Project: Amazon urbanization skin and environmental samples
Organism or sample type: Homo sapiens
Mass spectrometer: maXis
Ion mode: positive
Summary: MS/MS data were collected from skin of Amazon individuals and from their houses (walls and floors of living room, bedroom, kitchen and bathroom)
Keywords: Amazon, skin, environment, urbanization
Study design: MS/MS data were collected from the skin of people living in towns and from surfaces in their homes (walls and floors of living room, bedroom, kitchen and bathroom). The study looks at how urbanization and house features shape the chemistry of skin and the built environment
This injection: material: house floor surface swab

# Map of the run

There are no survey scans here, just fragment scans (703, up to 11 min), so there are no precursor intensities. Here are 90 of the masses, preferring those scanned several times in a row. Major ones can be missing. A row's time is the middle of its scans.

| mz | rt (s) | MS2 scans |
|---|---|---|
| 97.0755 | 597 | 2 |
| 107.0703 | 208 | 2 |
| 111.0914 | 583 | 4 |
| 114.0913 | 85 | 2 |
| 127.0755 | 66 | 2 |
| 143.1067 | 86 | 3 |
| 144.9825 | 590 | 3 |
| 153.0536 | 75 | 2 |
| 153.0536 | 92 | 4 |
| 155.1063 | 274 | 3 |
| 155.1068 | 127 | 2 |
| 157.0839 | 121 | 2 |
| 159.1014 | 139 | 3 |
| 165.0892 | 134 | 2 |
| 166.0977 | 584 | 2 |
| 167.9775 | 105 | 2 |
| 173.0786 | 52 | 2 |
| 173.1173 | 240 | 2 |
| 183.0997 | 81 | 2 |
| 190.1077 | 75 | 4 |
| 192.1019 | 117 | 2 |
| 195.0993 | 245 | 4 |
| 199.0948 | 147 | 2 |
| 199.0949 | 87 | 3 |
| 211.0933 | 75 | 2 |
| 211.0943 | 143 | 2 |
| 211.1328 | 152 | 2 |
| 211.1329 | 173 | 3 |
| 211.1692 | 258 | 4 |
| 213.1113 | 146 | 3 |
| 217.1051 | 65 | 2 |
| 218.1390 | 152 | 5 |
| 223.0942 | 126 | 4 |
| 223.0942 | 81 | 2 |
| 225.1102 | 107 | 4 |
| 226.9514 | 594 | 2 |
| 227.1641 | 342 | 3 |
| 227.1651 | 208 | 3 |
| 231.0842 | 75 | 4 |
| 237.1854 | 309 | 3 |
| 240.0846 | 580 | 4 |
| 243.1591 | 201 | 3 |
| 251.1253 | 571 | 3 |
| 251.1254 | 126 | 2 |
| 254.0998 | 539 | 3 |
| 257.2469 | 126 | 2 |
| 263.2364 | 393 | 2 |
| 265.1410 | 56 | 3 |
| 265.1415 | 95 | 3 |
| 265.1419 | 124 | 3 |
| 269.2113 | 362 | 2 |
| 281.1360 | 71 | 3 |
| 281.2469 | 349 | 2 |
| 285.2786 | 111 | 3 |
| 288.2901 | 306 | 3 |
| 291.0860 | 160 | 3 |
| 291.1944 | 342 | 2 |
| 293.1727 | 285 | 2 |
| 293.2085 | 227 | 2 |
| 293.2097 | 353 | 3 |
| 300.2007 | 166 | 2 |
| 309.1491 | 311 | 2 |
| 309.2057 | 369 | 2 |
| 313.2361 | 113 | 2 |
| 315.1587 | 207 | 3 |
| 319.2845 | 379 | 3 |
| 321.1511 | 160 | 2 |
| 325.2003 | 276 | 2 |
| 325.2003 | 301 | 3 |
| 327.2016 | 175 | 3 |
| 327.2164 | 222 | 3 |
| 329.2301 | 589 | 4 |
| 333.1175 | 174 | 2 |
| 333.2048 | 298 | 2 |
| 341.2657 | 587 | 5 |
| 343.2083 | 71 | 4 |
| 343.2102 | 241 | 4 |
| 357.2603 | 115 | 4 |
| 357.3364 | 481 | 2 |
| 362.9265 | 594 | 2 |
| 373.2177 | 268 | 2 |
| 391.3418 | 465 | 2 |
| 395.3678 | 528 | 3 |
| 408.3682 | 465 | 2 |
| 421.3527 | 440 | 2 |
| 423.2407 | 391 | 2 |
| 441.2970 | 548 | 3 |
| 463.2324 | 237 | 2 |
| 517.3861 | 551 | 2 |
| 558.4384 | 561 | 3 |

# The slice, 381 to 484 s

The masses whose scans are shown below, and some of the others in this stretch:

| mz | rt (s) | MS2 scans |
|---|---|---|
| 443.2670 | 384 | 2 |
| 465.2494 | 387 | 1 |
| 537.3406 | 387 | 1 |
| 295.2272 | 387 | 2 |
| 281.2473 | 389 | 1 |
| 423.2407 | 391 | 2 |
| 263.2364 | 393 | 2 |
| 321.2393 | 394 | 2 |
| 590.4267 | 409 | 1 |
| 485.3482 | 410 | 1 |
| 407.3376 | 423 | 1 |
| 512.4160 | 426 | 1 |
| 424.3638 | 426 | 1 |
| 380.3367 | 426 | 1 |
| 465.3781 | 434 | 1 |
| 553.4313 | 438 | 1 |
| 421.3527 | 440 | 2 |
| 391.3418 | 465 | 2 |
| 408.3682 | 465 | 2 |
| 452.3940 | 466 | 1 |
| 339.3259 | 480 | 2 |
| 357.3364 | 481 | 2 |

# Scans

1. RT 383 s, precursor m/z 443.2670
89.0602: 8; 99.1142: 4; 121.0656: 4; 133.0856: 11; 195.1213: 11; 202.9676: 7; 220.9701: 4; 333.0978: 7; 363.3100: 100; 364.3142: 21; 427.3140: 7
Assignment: Ion formula probably C20H43O8S+. Estimated probability 0.57.
Annotated peaks: 89.0602 = C4H9O2+; 121.0656 = C8H9O+; 133.0856 = C6H13O3+; 363.3100 = C20H43O5+ (SO3 lost)
Chance of each structure for C20H42O8S [M+H]+: CCCCCCCCCCCCOCCOCCOCCOCCOS(=O)(=O)O: 38%; CCCCCCCCCCOCCOCCOCCOCCCCOS(=O)(=O)O: 5%; CCCCCCCCCCOCCOCCOCCOCC(CC)OS(=O)(=O)O: 3%; none of these: 54%

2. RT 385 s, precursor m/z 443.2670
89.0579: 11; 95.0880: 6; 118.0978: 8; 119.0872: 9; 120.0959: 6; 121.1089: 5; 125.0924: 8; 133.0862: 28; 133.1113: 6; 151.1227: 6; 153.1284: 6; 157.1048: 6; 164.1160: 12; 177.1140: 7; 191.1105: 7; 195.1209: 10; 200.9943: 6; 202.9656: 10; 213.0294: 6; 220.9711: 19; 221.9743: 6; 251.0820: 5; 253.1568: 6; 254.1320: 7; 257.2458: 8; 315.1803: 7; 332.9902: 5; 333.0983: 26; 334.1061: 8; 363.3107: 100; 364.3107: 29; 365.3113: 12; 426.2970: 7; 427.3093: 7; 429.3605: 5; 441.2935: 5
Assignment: Ion formula probably C20H43O8S+. Estimated probability 0.57.
Annotated peaks: 133.0862 = C6H13O3+; 153.1284 = C10H17O+; 157.1048 = C9H17S+; 191.1105 = C9H19O2S+; 195.1209 = C12H19S+; 257.2458 = C16H33O2+; 363.3107 = C20H43O5+ (SO3 lost)
Chance of each structure for C20H42O8S [M+H]+: CCCCCCCCCCCCOCCOCCOCCOCCOS(=O)(=O)O: 48%; none of these: 52%

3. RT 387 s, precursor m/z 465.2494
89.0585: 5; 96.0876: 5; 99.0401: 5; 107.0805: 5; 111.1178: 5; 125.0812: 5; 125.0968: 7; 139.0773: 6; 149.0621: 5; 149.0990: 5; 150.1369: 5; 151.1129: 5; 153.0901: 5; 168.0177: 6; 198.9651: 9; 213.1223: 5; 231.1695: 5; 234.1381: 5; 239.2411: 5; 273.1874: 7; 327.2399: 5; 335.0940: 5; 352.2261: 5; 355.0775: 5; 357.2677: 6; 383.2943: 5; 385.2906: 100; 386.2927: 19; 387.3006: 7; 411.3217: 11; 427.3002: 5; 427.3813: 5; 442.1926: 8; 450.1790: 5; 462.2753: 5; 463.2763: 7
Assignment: Neutral losses: SO3 to 385.2906. Small ions: 151.1129 C10H15O+, 125.0968 C8H13O+, 89.0585 C4H9O2+.

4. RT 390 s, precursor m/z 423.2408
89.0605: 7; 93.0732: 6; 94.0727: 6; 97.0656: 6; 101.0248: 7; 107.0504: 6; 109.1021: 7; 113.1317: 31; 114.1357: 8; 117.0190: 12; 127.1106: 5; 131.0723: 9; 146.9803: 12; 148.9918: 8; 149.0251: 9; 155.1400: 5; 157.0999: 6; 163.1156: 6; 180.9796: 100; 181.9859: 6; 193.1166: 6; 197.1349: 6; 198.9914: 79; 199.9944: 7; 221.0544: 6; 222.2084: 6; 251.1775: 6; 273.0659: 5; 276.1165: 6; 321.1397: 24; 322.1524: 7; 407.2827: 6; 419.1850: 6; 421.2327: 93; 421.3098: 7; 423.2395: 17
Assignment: [M+H]+ of C20H38O7S; best candidate, uncertain: Docusate, CCCCC(CC)COC(=O)CC(C(=O)OCC(CC)CCCC)S(=O)(=O)O. Estimated probability 0.56. Class: Fatty Acyls.
Annotated peaks: 89.0605 = C4H9O2+; 97.0656 = C6H9O+; 109.1021 = C8H13+; 113.1317 = C8H17+; 117.0190 = C4H5O4+; 127.1106 = C8H15O+; 163.1156 = C8H19OS+; 180.9796 = C4H5O6S+; 197.1349 = C12H21S+; 198.9914 = C4H7O7S+
Chance of each structure for C20H38O7S [M+H]+: Docusate, CCCCC(CC)COC(=O)CC(C(=O)OCC(CC)CCCC)S(=O)(=O)O: 56%; 1,4-dioctoxy-1,4-dioxobutane-2-sulfonic acid, CCCCCCCCOC(=O)CC(C(=O)OCCCCCCCC)S(=O)(=O)O: 8%; 1,4-di(octan-2-yloxy)-1,4-dioxobutane-2-sulfonic acid, CCCCCCC(C)OC(=O)CC(C(=O)OC(C)CCCCCC)S(=O)(=O)O: 4%; none of these: 32%

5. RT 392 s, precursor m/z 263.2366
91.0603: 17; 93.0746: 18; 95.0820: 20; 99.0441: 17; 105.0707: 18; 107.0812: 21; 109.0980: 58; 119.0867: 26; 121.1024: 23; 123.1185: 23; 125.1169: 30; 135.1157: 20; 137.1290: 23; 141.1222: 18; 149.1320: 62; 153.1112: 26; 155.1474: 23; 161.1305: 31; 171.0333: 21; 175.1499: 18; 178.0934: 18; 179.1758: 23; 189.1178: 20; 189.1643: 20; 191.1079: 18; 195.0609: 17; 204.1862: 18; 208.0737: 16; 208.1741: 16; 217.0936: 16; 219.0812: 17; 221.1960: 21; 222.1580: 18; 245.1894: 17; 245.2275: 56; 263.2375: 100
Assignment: Ion formula C18H31O+; adduct and structure open. Much of the strong signal is not assigned to this ion.

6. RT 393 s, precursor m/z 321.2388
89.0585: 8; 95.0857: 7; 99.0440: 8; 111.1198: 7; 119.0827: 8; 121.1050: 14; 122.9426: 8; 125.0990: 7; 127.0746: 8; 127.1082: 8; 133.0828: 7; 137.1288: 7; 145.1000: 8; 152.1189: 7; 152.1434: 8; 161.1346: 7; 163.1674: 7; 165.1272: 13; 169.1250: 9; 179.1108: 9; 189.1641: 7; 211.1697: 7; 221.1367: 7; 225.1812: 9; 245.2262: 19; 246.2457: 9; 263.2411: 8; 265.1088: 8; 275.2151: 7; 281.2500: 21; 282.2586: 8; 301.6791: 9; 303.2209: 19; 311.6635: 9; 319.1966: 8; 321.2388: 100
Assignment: Ion formula probably C18H34NaO3+. The call may need more than this one scan.

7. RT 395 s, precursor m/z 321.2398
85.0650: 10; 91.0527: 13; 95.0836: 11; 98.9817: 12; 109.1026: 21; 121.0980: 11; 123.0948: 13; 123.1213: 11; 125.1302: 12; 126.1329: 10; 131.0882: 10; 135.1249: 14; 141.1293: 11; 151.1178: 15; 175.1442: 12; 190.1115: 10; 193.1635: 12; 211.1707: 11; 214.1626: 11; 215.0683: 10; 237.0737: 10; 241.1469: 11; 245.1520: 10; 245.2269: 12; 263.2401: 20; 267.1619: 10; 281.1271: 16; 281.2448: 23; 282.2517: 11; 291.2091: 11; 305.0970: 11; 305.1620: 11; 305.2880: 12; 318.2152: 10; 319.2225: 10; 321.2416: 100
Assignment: Ion formula probably C18H34NaO3+.

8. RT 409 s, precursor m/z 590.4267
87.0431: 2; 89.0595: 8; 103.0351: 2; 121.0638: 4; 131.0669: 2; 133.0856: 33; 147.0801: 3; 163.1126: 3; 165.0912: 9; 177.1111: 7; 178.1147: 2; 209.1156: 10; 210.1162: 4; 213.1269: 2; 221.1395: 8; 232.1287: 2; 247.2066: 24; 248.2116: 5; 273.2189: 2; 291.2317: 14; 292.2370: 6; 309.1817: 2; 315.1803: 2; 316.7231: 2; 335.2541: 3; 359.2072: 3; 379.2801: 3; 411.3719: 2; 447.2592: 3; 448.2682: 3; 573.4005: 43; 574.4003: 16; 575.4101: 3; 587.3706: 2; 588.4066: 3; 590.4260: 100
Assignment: C31H60NO9+; most likely C31H56O9 as [M+NH4]+. No structure assigned. Estimated probability 0.76.
Annotated peaks: 87.0431 = C4H7O2+; 121.0638 = C8H9O+; 147.0801 = C10H11O+; 163.1126 = C11H15O+; 165.0912 = C10H13O2+; 213.1269 = C15H17O+; 247.2066 = C17H27O+; 291.2317 = C19H31O2+; 315.1803 = C16H27O6+; 359.2072 = C18H31O7+; 447.2592 = C22H39O9+; 573.4005 = C31H57O9+ (NH3 lost); 590.4260 = C31H60NO9+ (precursor)
Chance of each structure for C31H56O9 [M+NH4]+: CCCCCCC(C)(C)c1ccc(OCCOCCOCCOCCOCCOCCOCCOCCO)cc1: 19%; CCCCCCCCCc1ccc(OCCOCCOCCOCCOCCOCCOCCOCCO)cc1: 18%; none of these: 63%

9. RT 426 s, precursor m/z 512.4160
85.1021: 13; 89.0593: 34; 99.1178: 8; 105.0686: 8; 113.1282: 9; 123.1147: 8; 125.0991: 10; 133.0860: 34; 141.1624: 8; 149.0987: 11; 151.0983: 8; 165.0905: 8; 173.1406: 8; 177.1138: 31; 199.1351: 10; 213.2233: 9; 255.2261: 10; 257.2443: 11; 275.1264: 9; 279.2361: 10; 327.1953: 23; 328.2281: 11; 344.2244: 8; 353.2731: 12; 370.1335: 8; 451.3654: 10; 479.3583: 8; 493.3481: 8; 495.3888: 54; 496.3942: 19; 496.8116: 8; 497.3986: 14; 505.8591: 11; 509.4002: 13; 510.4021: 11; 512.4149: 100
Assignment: Ion formula probably C26H58NO8+.

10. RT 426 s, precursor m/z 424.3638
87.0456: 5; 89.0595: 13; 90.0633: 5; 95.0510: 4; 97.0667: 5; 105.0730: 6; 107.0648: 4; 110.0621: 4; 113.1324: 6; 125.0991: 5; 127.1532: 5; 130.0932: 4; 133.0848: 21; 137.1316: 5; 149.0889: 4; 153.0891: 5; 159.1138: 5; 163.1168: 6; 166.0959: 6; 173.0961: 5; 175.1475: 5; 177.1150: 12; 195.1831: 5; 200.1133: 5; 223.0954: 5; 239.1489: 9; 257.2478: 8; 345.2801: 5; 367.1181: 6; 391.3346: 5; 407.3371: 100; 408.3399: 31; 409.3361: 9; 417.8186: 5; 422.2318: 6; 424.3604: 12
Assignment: Likely Laureth-5, CCCCCCCCCCCCOCCOCCOCCOCCOCCO or a close isomer (C22H46O6, [M+NH4]+). Estimated probability 0.80.
Annotated peaks: 113.1324 = C8H17+; 137.1316 = C10H17+; 175.1475 = C13H19+; 239.1489 = C10H23O6+; 407.3371 = C22H47O6+ (NH3 lost); 424.3604 = C22H50NO6+ (precursor)

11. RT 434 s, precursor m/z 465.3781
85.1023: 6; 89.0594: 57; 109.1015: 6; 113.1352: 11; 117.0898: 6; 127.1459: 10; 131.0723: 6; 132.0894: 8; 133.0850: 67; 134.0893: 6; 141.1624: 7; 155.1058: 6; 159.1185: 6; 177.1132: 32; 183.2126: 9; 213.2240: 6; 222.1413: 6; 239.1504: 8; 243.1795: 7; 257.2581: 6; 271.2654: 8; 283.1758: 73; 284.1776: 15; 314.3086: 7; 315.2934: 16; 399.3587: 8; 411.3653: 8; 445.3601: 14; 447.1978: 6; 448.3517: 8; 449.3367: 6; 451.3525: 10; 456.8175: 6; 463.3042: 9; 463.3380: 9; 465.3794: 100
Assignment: Ion formula probably C25H53O7+. The call may need more than this one scan. Estimated probability 0.52.
Annotated peaks: 109.1015 = C8H13+; 117.0898 = C6H13O2+; 155.1058 = C9H15O2+; 239.1504 = C10H23O6+; 283.1758 = C12H27O7+; 465.3794 = C25H53O7+ (precursor)
Chance of each structure for C25H52O7 [M+H]+: CCCCCCCCCCCCCOCCOCCOCCOCCOCCOCCO: 24%; CC(C)CCCCCCCCCCOCCOCCOCCOCCOCCOCCO: 3%; none of these: 73%

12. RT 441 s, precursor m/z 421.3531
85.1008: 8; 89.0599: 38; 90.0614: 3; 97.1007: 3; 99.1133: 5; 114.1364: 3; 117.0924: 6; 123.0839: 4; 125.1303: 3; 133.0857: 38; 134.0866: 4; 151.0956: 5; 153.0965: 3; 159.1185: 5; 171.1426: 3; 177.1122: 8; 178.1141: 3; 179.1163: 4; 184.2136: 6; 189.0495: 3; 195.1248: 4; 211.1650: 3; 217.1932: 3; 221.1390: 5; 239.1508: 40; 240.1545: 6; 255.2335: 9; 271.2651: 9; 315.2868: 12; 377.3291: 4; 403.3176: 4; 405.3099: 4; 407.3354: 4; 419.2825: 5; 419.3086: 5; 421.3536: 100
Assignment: Small ions: 97.1007 C7H13+, 89.0599 C4H9O2+, 85.1008 C6H13+. Possible markers: 89.0599 (polyethylene glycol unit).

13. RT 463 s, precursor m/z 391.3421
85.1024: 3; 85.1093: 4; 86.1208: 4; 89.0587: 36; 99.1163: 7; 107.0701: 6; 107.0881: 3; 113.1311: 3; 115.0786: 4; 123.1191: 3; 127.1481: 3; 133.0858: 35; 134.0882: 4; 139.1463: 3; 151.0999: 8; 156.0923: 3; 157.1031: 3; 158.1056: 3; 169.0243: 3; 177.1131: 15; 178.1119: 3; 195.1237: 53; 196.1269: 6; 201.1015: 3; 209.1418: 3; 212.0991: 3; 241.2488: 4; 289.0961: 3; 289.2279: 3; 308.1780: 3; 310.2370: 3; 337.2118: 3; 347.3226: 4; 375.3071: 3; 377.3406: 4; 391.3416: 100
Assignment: C22H47O5+; most likely C22H46O5 as [M+H]+. No structure assigned. This scan alone may not settle the call. Estimated probability 0.75.
Annotated peaks: 99.1163 = C7H15+; 107.0701 = C4H11O3+; 127.1481 = C9H19+; 195.1237 = C8H19O5+; 391.3416 = C22H47O5+ (precursor)
Chance of each structure for C22H46O5 [M+H]+: 2-[2-[2-(2-tetradecoxyethoxy)ethoxy]ethoxy]ethanol, CCCCCCCCCCCCCCOCCOCCOCCOCCO: 23%; 1-[2-[2-[2-(2-hexoxyethoxy)ethoxy]ethoxy]ethoxy]octane, CCCCCCCCOCCOCCOCCOCCOCCCCCC: 10%; 1-[2-[2-[2-(2-heptoxyethoxy)ethoxy]ethoxy]ethoxy]heptane, CCCCCCCOCCOCCOCCOCCOCCCCCCC: 3%; 2-[2-(2-methoxy-3-tetradecoxypropoxy)ethoxy]ethanol, CCCCCCCCCCCCCCOCC(COCCOCCO)OC: 3%; 2-[2-[2-(2-tetradecan-6-yloxyethoxy)ethoxy]ethoxy]ethanol, CCCCCCCCC(CCCCC)OCCOCCOCCOCCO: 3%; none of these: 58%

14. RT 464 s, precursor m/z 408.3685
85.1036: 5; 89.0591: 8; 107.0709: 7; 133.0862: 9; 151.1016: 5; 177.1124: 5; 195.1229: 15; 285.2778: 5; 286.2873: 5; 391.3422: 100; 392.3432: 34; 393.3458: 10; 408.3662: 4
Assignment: Appears at about the same time as scan 13, and the two masses fit one molecule, C22H46O5, as [M+H]+ there and [M+NH4]+ here. [M+NH4]+ of C22H46O5; a weak lead is 2-[2-[2-(2-tetradecoxyethoxy)ethoxy]ethoxy]ethanol, CCCCCCCCCCCCCCOCCOCCOCCOCCO or something close to it. Estimated probability 0.60. Class: Organooxygen compounds.
Annotated peaks: 107.0709 = C4H11O3+; 195.1229 = C8H19O5+; 391.3422 = C22H47O5+ (NH3 lost); 408.3662 = C22H50NO5+ (precursor)

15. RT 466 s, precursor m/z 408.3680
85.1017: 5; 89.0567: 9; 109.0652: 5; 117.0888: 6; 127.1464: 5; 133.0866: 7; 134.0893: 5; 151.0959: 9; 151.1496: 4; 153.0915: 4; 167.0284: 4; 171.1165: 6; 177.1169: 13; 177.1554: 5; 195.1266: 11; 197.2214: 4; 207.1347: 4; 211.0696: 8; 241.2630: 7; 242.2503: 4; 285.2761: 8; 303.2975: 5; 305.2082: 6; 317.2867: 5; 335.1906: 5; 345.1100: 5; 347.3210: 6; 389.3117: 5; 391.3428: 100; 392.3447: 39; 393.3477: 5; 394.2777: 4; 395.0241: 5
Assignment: Appears at about the same time as scan 13, and together they fit one molecule, C22H46O5, as [M+H]+ there and [M+NH4]+ here. The ion is then C22H50NO5+.
Annotated peaks: 85.1017 = C6H13+; 109.0652 = C7H9O+; 151.0959 = C6H15O4+; 153.0915 = C9H13O2+; 391.3428 = C22H47O5+ (NH3 lost)
Chance of each structure for C22H46O5 [M+NH4]+: 2-[2-[2-(2-tetradecoxyethoxy)ethoxy]ethoxy]ethanol, CCCCCCCCCCCCCCOCCOCCOCCOCCO: 13%; none of these: 87%

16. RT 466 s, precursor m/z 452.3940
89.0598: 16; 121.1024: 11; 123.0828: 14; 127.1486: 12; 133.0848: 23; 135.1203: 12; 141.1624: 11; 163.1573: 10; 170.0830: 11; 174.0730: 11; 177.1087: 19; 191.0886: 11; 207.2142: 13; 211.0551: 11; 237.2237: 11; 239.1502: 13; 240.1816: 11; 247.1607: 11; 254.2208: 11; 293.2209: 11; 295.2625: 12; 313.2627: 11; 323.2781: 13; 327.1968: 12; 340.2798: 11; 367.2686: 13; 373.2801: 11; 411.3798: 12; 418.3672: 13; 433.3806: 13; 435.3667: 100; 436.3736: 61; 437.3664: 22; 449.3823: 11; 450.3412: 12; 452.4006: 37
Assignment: Neutral losses: NH3 to 435.3667. Small ions: 127.1486 C9H19+, 89.0598 C4H9O2+. Possible markers: 89.0598 (polyethylene glycol unit).

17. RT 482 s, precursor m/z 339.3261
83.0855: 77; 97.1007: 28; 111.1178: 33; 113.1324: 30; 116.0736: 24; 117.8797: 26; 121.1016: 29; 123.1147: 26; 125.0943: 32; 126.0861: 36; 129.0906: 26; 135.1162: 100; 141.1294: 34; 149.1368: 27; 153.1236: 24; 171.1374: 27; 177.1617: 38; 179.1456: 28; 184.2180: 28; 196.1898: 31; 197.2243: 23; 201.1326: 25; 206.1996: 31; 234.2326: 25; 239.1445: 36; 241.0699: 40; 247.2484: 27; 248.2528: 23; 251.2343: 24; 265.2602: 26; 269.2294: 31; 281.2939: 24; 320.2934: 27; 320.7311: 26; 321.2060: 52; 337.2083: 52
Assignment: A weak lead: FA 22:1, C22H42O2, [M+H]+. Much of the strong signal is not assigned to this ion.

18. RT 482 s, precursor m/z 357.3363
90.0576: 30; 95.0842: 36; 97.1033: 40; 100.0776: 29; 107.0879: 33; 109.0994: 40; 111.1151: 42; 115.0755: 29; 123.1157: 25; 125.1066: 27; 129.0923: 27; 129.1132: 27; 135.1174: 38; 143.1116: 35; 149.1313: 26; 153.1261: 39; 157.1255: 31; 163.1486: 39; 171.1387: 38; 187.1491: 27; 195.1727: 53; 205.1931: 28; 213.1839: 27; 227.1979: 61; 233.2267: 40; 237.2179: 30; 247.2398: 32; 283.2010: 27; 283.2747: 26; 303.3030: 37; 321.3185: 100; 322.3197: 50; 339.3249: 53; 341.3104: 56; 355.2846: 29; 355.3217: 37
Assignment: Ion formula C22H45O3+; adduct and structure open. Another ion of the same compound would help confirm this.

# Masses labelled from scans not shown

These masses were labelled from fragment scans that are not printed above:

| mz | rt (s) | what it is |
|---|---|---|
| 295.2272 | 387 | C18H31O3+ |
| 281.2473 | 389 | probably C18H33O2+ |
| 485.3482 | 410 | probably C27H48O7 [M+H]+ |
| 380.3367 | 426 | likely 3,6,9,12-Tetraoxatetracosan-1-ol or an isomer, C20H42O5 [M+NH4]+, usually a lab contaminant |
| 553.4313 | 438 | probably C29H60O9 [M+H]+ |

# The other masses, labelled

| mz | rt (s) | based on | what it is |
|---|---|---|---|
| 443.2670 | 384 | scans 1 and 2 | tentatively C20H43O8S+ |
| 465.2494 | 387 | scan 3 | unknown |
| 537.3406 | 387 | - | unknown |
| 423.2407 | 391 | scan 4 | tentatively Docusate, C20H38O7S [M+H]+, usually a lab contaminant |
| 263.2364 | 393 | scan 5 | probably C18H31O+ (the spectrum may be mixed) |
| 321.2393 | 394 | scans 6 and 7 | tentatively C18H34NaO3+ |
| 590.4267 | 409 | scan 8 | probably C31H56O9 [M+NH4]+ |
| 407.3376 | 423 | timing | probably [M+H]+ of the molecule that gives 424.3638 (likely Laureth-5 or an isomer), usually a lab contaminant |
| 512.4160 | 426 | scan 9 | tentatively C26H58NO8+ |
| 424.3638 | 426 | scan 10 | likely Laureth-5 or an isomer, C22H46O6 [M+NH4]+, usually a lab contaminant |
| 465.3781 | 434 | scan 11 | tentatively C25H53O7+ |
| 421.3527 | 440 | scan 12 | unknown |
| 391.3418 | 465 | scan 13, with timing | probably [M+H]+ of the molecule that gives 408.3682 (C22H46O5), usually a lab contaminant |
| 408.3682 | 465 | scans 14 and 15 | tentatively 2-[2-[2-(2-tetradecoxyethoxy)ethoxy]ethoxy]ethanol or an isomer, C22H46O5 [M+NH4]+, usually a lab contaminant |
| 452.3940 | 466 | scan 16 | unknown |
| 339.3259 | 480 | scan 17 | tentatively FA 22:1, C22H42O2 [M+H]+ (the spectrum may be mixed) |
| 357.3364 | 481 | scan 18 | probably C22H45O3+ |

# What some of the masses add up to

- At 426 s, 2 masses probably come from one molecule, likely Laureth-5 or an isomer (C22H46O6), usually a lab contaminant: 424.3638 [M+NH4]+ and 407.3376 [M+H]+.
- At 465 s, 2 masses probably come from one molecule, tentatively 2-[2-[2-(2-tetradecoxyethoxy)ethoxy]ethoxy]ethanol or an isomer (C22H46O5), usually a lab contaminant: 408.3682 [M+NH4]+ and 391.3418 [M+H]+.